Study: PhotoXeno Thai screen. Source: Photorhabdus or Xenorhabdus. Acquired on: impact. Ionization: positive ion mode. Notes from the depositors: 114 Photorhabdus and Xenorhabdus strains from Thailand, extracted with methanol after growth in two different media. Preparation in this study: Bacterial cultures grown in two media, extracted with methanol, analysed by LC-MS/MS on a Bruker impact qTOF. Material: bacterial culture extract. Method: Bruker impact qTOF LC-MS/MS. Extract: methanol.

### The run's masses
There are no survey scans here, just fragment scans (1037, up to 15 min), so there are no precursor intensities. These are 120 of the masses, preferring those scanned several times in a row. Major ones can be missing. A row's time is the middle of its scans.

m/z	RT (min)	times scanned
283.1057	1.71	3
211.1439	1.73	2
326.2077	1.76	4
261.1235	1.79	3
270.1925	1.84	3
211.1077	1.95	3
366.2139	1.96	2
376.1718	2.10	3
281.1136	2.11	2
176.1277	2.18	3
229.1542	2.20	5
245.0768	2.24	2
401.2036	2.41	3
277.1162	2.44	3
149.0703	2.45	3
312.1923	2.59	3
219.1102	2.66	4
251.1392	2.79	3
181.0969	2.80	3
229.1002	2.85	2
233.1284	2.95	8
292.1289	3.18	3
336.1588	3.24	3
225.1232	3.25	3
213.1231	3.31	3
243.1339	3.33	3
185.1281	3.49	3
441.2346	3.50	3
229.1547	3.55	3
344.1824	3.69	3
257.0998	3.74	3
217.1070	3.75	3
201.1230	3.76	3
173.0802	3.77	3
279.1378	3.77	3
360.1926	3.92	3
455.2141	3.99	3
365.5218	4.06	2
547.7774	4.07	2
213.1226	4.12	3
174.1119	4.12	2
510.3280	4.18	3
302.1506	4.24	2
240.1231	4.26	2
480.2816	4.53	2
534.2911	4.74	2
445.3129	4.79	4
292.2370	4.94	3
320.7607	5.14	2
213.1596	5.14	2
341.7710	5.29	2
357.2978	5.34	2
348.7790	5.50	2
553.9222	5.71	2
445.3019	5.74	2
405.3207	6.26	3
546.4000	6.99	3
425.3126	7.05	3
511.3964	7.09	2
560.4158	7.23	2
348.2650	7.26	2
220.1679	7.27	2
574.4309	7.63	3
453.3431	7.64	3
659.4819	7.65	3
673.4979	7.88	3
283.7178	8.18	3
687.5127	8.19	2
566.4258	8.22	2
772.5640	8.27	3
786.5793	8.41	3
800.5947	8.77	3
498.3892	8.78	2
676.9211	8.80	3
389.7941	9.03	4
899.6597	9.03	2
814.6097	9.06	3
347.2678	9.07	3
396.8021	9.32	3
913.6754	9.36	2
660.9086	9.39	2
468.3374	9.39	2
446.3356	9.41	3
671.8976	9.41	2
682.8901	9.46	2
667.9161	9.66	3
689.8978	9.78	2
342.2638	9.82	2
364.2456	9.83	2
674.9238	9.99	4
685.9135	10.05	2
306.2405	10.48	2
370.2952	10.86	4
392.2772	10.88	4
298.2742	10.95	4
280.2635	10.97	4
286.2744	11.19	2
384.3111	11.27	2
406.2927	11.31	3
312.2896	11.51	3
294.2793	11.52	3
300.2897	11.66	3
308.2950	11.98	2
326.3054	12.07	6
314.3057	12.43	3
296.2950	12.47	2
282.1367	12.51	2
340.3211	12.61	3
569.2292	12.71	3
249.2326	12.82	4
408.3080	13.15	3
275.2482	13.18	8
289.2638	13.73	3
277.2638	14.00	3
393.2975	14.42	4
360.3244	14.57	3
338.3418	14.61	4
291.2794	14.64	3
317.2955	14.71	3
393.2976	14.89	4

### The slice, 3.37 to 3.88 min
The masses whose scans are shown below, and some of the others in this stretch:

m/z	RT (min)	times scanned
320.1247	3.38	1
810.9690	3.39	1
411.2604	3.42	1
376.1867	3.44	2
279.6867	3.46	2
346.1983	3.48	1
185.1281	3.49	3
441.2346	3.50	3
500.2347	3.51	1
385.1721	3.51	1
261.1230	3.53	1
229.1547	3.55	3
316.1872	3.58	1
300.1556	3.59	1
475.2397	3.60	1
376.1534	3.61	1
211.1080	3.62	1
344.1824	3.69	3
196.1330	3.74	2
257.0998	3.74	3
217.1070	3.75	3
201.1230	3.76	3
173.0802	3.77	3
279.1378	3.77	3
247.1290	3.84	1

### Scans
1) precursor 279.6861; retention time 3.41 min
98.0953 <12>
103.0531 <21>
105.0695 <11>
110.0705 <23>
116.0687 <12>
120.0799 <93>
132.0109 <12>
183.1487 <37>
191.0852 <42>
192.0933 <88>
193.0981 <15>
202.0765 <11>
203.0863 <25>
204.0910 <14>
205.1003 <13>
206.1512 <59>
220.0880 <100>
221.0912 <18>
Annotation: No annotation.

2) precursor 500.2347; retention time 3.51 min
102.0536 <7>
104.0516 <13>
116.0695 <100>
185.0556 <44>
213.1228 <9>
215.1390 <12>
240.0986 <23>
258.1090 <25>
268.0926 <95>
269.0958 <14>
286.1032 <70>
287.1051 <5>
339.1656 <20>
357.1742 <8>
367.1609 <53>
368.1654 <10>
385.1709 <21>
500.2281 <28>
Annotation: Small ions: 116.0695 C5H10NO2+, 102.0536 C4H8NO2+.

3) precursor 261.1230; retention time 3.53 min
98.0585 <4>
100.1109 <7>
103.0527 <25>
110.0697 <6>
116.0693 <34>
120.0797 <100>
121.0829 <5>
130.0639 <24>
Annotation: Best ion formula, uncertain: C14H17N2O3+. Estimated probability 0.61. Likely class: Carboxylic acids and derivatives.
Peak formulas, by exact mass:
98.0585: C5H8NO+
103.0527: C8H7+
116.0693: C5H10NO2+
120.0797: C8H10N+
130.0639: C9H8N+

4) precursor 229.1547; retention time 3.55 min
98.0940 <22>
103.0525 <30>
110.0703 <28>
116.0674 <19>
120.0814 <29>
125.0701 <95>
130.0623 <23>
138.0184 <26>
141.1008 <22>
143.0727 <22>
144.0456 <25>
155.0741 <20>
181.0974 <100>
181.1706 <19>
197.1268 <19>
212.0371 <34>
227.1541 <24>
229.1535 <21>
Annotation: Best ion formula, uncertain: C11H21N2O3+. A better scan would help confirm this. Estimated probability 0.75.
Peak formulas, by exact mass:
98.0940: C6H12N+
103.0525: C8H7+
120.0814: C8H10N+
125.0701: C6H9N2O+
141.1008: C7H13N2O+
181.0974: C9H13N2O2+
197.1268: C10H17N2O2+
229.1535: C11H21N2O3+ (precursor)

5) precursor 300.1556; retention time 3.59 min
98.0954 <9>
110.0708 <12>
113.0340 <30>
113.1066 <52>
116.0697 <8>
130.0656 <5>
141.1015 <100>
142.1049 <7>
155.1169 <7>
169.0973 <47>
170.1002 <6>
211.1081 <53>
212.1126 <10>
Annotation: Small ions: 116.0697 C5H10NO2+, 113.1066 C6H13N2+, 98.0954 C6H12N+.

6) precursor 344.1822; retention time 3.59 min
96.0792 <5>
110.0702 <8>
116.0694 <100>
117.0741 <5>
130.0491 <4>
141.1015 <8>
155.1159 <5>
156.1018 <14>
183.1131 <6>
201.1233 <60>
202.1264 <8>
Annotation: Ion C15H26N3O6+, likely [M+H]+ of C15H25N3O6; structure open. Estimated probability 0.84.
Peak formulas, by exact mass:
96.0792: C6H10N+
110.0702: C5H8N3+
116.0694: C5H10NO2+
130.0491: C5H8NO3+
141.1015: C7H13N2O+
155.1159: C8H15N2O+
156.1018: C8H14NO2+
183.1131: C9H15N2O2+
201.1233: C9H17N2O3+
Chance of each structure for C15H25N3O6 [M+H]+:
Asp-Ile-Pro, CCC(C)C(NC(=O)C(N)CC(=O)O)C(=O)N1CCCC1C(=O)O 28%
Asp-Leu-Pro, CC(C)CC(NC(=O)C(N)CC(=O)O)C(=O)N1CCCC1C(=O)O 5%
not listed 67%

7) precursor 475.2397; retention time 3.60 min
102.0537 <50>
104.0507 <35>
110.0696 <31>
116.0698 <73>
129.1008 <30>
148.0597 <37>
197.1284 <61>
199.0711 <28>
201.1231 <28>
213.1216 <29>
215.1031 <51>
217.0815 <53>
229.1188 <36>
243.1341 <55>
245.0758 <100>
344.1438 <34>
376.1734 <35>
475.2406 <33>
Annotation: Ion C20H35N4O9+, likely [M+H]+ of C20H34N4O9; structure open. Estimated probability 0.97. Likely class: Polypeptides.
Peak formulas, by exact mass:
102.0537: C4H8NO2+
104.0507: C7H6N+
110.0696: C5H8N3+
116.0698: C5H10NO2+
148.0597: C5H10NO4+
197.1284: C10H17N2O2+
199.0711: C8H11N2O4+
201.1231: C9H17N2O3+
213.1216: C10H17N2O3+
217.0815: C8H13N2O5+
245.0758: C9H13N2O6+
475.2406: C20H35N4O9+ (precursor)

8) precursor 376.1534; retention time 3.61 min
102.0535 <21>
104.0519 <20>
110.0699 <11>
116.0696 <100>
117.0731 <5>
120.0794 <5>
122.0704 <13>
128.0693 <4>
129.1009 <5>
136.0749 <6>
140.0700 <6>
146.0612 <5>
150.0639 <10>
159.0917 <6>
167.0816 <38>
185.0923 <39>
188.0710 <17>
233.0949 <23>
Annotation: Ion C15H26N3O6S+, likely [M+H]+ of C15H25N3O6S; structure open. Estimated probability 0.81. Likely class: Carboxylic acids and derivatives.
Peak formulas, by exact mass:
102.0535: C4H8NO2+
104.0519: C4H10NS+
110.0699: C5H8N3+
116.0696: C5H10NO2+
120.0794: C8H10N+
122.0704: C6H8N3+
128.0693: C6H10NO2+
136.0749: C8H10NO+
140.0700: C7H10NO2+
146.0612: C6H12NOS+
150.0639: C7H8N3O+
159.0917: C10H11N2+
167.0816: C8H11N2O2+
185.0923: C8H13N2O3+
233.0949: C9H17N2O3S+
Chance of each structure for C15H25N3O6S [M+H]+:
Glu-Met-Pro, CSCCC(NC(=O)C(N)CCC(=O)O)C(=O)N1CCCC1C(=O)O 43%
not listed 57%

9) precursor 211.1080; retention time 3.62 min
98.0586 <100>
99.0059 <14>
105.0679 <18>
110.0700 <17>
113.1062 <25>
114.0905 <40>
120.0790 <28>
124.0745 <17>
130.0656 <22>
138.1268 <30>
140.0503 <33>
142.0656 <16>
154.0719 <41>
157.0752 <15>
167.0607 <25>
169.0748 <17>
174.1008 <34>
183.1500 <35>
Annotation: Neutral losses: 3 H2O to 157.0752. Small ions: 113.1062 C6H13N2+. Ranked ion formulas (unconfirmed): C10H15N2O3+ 0.09.

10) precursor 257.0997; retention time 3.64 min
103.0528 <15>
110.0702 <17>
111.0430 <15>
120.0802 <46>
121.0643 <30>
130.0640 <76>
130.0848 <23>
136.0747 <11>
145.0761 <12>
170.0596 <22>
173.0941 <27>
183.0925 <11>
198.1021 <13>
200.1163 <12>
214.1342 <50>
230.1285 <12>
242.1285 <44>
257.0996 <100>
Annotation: Neutral losses: C6H10O4 to 111.0430.

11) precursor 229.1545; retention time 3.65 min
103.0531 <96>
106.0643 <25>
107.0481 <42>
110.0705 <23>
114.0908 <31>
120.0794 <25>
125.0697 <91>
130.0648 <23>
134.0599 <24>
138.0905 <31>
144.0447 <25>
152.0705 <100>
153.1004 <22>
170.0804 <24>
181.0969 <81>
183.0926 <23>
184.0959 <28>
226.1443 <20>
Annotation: Best ion formula, uncertain: C11H21N2O3+. A better scan would help confirm this. Estimated probability 0.74.
Peak formulas, by exact mass:
103.0531: C8H7+
106.0643: C7H8N+
107.0481: C7H7O+
114.0908: C6H12NO+
120.0794: C8H10N+
125.0697: C6H9N2O+
130.0648: C9H8N+
134.0599: C8H8NO+
138.0905: C8H12NO+
152.0705: C8H10NO2+
153.1004: C8H13N2O+
170.0804: C8H12NO3+
181.0969: C9H13N2O2+
184.0959: C9H14NO3+

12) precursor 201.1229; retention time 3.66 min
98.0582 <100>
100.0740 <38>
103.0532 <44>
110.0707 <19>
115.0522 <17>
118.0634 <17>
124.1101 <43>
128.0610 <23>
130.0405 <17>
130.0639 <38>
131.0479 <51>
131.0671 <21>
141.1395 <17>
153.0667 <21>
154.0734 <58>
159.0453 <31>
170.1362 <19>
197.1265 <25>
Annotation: Small ions: 141.1395 C8H17N2+.

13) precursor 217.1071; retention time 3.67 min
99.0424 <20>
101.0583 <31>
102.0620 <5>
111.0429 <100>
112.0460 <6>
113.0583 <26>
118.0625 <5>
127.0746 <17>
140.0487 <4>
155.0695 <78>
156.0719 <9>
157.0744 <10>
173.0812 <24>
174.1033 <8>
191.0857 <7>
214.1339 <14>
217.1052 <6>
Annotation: Tentatively Lactone G (AA-DEG), O=C1CCCCC(=O)OCCOCCO1 or a related isomer (C10H16O5, [M+H]+). Estimated probability 0.53.
Peak formulas, by exact mass:
99.0424: C5H7O2+
101.0583: C5H9O2+
111.0429: C6H7O2+
113.0583: C6H9O2+
127.0746: C7H11O2+
155.0695: C8H11O3+
173.0812: C8H13O4+
217.1052: C10H17O5+ (precursor)
Chance of each structure:
Lactone G (AA-DEG), O=C1CCCCC(=O)OCCOCCO1 as [M+H]+ 27%
bis(2-hydroxyethyl) hexanedioate, O=C(CCCCC(=O)OCCO)OCCO as [M+H-H2O]+ 21%
not listed 52%

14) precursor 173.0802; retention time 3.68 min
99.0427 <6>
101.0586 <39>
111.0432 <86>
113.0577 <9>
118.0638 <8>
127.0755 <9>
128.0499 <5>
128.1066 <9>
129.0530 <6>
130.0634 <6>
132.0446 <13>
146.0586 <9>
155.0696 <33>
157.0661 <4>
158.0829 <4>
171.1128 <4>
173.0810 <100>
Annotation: Ion formula C8H13O4+; adduct and structure open. Estimated probability 0.98.
Peak formulas, by exact mass:
99.0427: C5H7O2+
101.0586: C5H9O2+
111.0432: C6H7O2+
113.0577: C6H9O2+
127.0755: C7H11O2+
129.0530: C6H9O3+
155.0696: C8H11O3+
173.0810: C8H13O4+ (precursor)
Chance of each structure:
1,4-dioxecane-5,10-dione, O=C1CCCCC(=O)OCCO1 as [M+H]+ 22%
6-(2-hydroxyethoxy)-6-oxohexanoic acid, O=C(O)CCCCC(=O)OCCO as [M+H-H2O]+ 9%
not listed 69%

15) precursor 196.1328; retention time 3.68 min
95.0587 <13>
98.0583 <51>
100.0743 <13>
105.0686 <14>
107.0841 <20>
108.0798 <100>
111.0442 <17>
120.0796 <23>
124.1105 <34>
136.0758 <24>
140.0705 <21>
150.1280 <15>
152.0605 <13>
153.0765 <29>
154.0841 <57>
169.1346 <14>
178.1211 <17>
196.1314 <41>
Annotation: Ion formula C11H18NO2+; adduct and structure open. Estimated probability 0.98.
Peak formulas, by exact mass:
98.0583: C5H8NO+
100.0743: C5H10NO+
105.0686: C8H9+
107.0841: C8H11+
108.0798: C7H10N+
111.0442: C6H7O2+
120.0796: C8H10N+
124.1105: C8H14N+
136.0758: C8H10NO+
140.0705: C7H10NO2+
150.1280: C10H16N+
154.0841: C8H12NO2+
178.1211: C11H16NO+
196.1314: C11H18NO2+ (precursor)

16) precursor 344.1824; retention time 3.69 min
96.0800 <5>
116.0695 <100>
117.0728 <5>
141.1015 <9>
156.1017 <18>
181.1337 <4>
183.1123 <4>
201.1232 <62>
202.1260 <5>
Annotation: Ion C15H26N3O6+, likely [M+H]+ of C15H25N3O6; structure open. Estimated probability 0.85. Likely class: Carboxylic acids and derivatives.
Peak formulas, by exact mass:
96.0800: C6H10N+
116.0695: C5H10NO2+
141.1015: C7H13N2O+
156.1017: C8H14NO2+
181.1337: C10H17N2O+
183.1123: C9H15N2O2+
201.1232: C9H17N2O3+
Chance of each structure for C15H25N3O6 [M+H]+:
Asp-Ile-Pro, CCC(C)C(NC(=O)C(N)CC(=O)O)C(=O)N1CCCC1C(=O)O 28%
Asp-Leu-Pro, CC(C)CC(NC(=O)C(N)CC(=O)O)C(=O)N1CCCC1C(=O)O 5%
not listed 67%

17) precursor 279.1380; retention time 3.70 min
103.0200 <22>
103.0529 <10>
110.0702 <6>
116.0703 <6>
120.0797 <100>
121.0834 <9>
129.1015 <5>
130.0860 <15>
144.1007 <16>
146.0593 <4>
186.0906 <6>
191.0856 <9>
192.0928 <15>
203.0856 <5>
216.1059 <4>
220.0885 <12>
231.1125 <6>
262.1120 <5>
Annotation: Small ions: 116.0703 C5H10NO2+. Ranked ion formulas (unconfirmed): C11H23N2O4S+ 0.36.

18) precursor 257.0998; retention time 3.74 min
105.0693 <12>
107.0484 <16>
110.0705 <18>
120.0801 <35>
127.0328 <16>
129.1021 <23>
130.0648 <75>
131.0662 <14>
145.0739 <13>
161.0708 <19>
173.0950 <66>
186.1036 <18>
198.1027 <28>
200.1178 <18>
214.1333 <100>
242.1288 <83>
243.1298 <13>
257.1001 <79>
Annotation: Unassigned.

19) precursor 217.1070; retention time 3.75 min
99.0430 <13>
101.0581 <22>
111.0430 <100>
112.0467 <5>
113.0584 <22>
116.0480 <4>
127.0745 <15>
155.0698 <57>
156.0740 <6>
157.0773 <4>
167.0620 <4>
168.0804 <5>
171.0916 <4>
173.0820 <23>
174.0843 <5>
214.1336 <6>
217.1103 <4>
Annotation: Tentatively Lactone G (AA-DEG), O=C1CCCCC(=O)OCCOCCO1 or a related isomer (C10H16O5, [M+H]+). Estimated probability 0.53.
Peak formulas, by exact mass:
99.0430: C5H7O2+
101.0581: C5H9O2+
111.0430: C6H7O2+
113.0584: C6H9O2+
127.0745: C7H11O2+
155.0698: C8H11O3+
Chance of each structure:
Lactone G (AA-DEG), O=C1CCCCC(=O)OCCOCCO1 as [M+H]+ 27%
bis(2-hydroxyethyl) hexanedioate, O=C(CCCCC(=O)OCCO)OCCO as [M+H-H2O]+ 21%
not listed 52%

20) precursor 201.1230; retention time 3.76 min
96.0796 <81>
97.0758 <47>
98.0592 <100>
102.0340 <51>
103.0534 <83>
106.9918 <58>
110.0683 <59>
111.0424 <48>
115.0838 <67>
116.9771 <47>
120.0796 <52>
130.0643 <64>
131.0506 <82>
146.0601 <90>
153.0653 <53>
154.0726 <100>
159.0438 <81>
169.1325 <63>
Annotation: Ranked ion formulas (unconfirmed): C9H17N2O3+ 0.10.

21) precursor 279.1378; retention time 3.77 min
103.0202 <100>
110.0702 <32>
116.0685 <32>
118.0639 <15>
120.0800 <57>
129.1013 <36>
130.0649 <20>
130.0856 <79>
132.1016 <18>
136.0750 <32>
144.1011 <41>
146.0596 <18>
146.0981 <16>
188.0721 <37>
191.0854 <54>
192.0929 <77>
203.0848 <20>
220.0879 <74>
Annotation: Ranked ion formulas (unconfirmed): C11H23N2O4S+ 0.50. Top candidate: [M+H]+ of C11H22N2O4S. If C11H23N2O4S+: assigned ions: 203.0848 C8H15N2O2S+, 191.0854 C7H15N2O2S+, 188.0721 C8H14NO2S+, 146.0981 C7H16NS+, 146.0596 C9H8NO+, 144.1011 C7H14NO2+, 136.0750 C8H10NO+, 132.1016 C6H14NO2+, 130.0856 C6H12NO2+, 130.0649 C9H8N+, 120.0800 C8H10N+, 118.0639 C8H8N+, 116.0685 C5H10NO2+, 103.0202 C4H7OS+.

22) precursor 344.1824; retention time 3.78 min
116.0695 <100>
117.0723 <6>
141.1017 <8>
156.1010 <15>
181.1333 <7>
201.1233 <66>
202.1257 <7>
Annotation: Ion C15H26N3O6+, likely [M+H]+ of C15H25N3O6; structure open. Estimated probability 0.85.
Peak formulas, by exact mass:
116.0695: C5H10NO2+
141.1017: C7H13N2O+
156.1010: C8H14NO2+
181.1333: C10H17N2O+
201.1233: C9H17N2O3+
Chance of each structure for C15H25N3O6 [M+H]+:
Asp-Ile-Pro, CCC(C)C(NC(=O)C(N)CC(=O)O)C(=O)N1CCCC1C(=O)O 28%
Asp-Leu-Pro, CC(C)CC(NC(=O)C(N)CC(=O)O)C(=O)N1CCCC1C(=O)O 5%
not listed 67%

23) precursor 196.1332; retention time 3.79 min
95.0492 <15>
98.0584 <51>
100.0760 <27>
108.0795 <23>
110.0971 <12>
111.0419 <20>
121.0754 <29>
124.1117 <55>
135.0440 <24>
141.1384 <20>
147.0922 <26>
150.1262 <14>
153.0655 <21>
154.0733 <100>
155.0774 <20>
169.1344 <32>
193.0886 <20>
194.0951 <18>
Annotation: Best ion formula, uncertain: C11H18NO2+. A better scan would help confirm this. Some main peaks are unassigned, so the spectrum may be mixed.

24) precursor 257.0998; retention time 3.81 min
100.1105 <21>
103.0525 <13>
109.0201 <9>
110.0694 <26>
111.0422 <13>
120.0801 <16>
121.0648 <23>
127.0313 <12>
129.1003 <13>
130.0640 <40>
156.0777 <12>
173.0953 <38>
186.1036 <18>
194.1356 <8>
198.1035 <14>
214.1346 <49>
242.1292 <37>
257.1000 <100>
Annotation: Neutral losses: C6H10O4 to 111.0422.

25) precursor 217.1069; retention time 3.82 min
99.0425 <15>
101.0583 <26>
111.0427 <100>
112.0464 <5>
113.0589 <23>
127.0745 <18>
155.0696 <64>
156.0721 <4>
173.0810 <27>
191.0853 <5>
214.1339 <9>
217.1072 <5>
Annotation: Tentatively Lactone G (AA-DEG), O=C1CCCCC(=O)OCCOCCO1 or a related isomer (C10H16O5, [M+H]+). Estimated probability 0.53.
Peak formulas, by exact mass:
99.0425: C5H7O2+
101.0583: C5H9O2+
111.0427: C6H7O2+
113.0589: C6H9O2+
127.0745: C7H11O2+
155.0696: C8H11O3+
173.0810: C8H13O4+
217.1072: C10H17O5+ (precursor)
Chance of each structure:
Lactone G (AA-DEG), O=C1CCCCC(=O)OCCOCCO1 as [M+H]+ 27%
bis(2-hydroxyethyl) hexanedioate, O=C(CCCCC(=O)OCCO)OCCO as [M+H-H2O]+ 21%
not listed 52%

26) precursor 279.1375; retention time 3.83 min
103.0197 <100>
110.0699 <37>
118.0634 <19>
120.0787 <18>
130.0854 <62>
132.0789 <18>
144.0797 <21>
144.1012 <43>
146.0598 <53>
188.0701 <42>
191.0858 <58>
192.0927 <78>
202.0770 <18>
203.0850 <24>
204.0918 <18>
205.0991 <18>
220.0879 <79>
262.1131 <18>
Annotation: Neutral losses: NH3 to 262.1131.

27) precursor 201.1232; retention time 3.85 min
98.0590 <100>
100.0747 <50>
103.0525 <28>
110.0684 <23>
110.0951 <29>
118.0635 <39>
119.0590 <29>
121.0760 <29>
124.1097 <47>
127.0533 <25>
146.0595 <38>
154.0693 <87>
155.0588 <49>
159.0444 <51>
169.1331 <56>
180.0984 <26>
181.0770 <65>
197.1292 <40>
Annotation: No annotation.

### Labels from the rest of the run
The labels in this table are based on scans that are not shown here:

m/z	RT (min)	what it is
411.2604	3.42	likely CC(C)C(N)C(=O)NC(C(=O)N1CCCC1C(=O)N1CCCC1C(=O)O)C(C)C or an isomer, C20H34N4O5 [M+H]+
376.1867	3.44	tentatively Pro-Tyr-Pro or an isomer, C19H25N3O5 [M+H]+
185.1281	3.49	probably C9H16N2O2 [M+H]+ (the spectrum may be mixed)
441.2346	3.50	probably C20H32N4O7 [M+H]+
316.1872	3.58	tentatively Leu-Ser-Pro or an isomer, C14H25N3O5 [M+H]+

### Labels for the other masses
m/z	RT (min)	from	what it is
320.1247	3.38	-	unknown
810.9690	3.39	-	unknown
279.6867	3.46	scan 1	unknown
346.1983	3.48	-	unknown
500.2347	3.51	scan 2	unknown
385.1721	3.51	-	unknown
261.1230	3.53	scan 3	tentatively C14H17N2O3+
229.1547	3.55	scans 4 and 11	tentatively C11H21N2O3+
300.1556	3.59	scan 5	unknown
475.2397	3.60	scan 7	probably C20H34N4O9 [M+H]+
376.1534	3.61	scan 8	probably C15H25N3O6S [M+H]+
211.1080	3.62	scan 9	unknown
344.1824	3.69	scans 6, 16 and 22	probably C15H25N3O6 [M+H]+
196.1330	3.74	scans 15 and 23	C11H18NO2+
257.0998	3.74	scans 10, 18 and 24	unknown
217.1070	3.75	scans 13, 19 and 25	tentatively Lactone G (AA-DEG) or an isomer, C10H16O5 [M+H]+, usually a lab contaminant
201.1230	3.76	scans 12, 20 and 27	unknown
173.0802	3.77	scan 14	C8H13O4+
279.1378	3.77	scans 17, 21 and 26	unknown
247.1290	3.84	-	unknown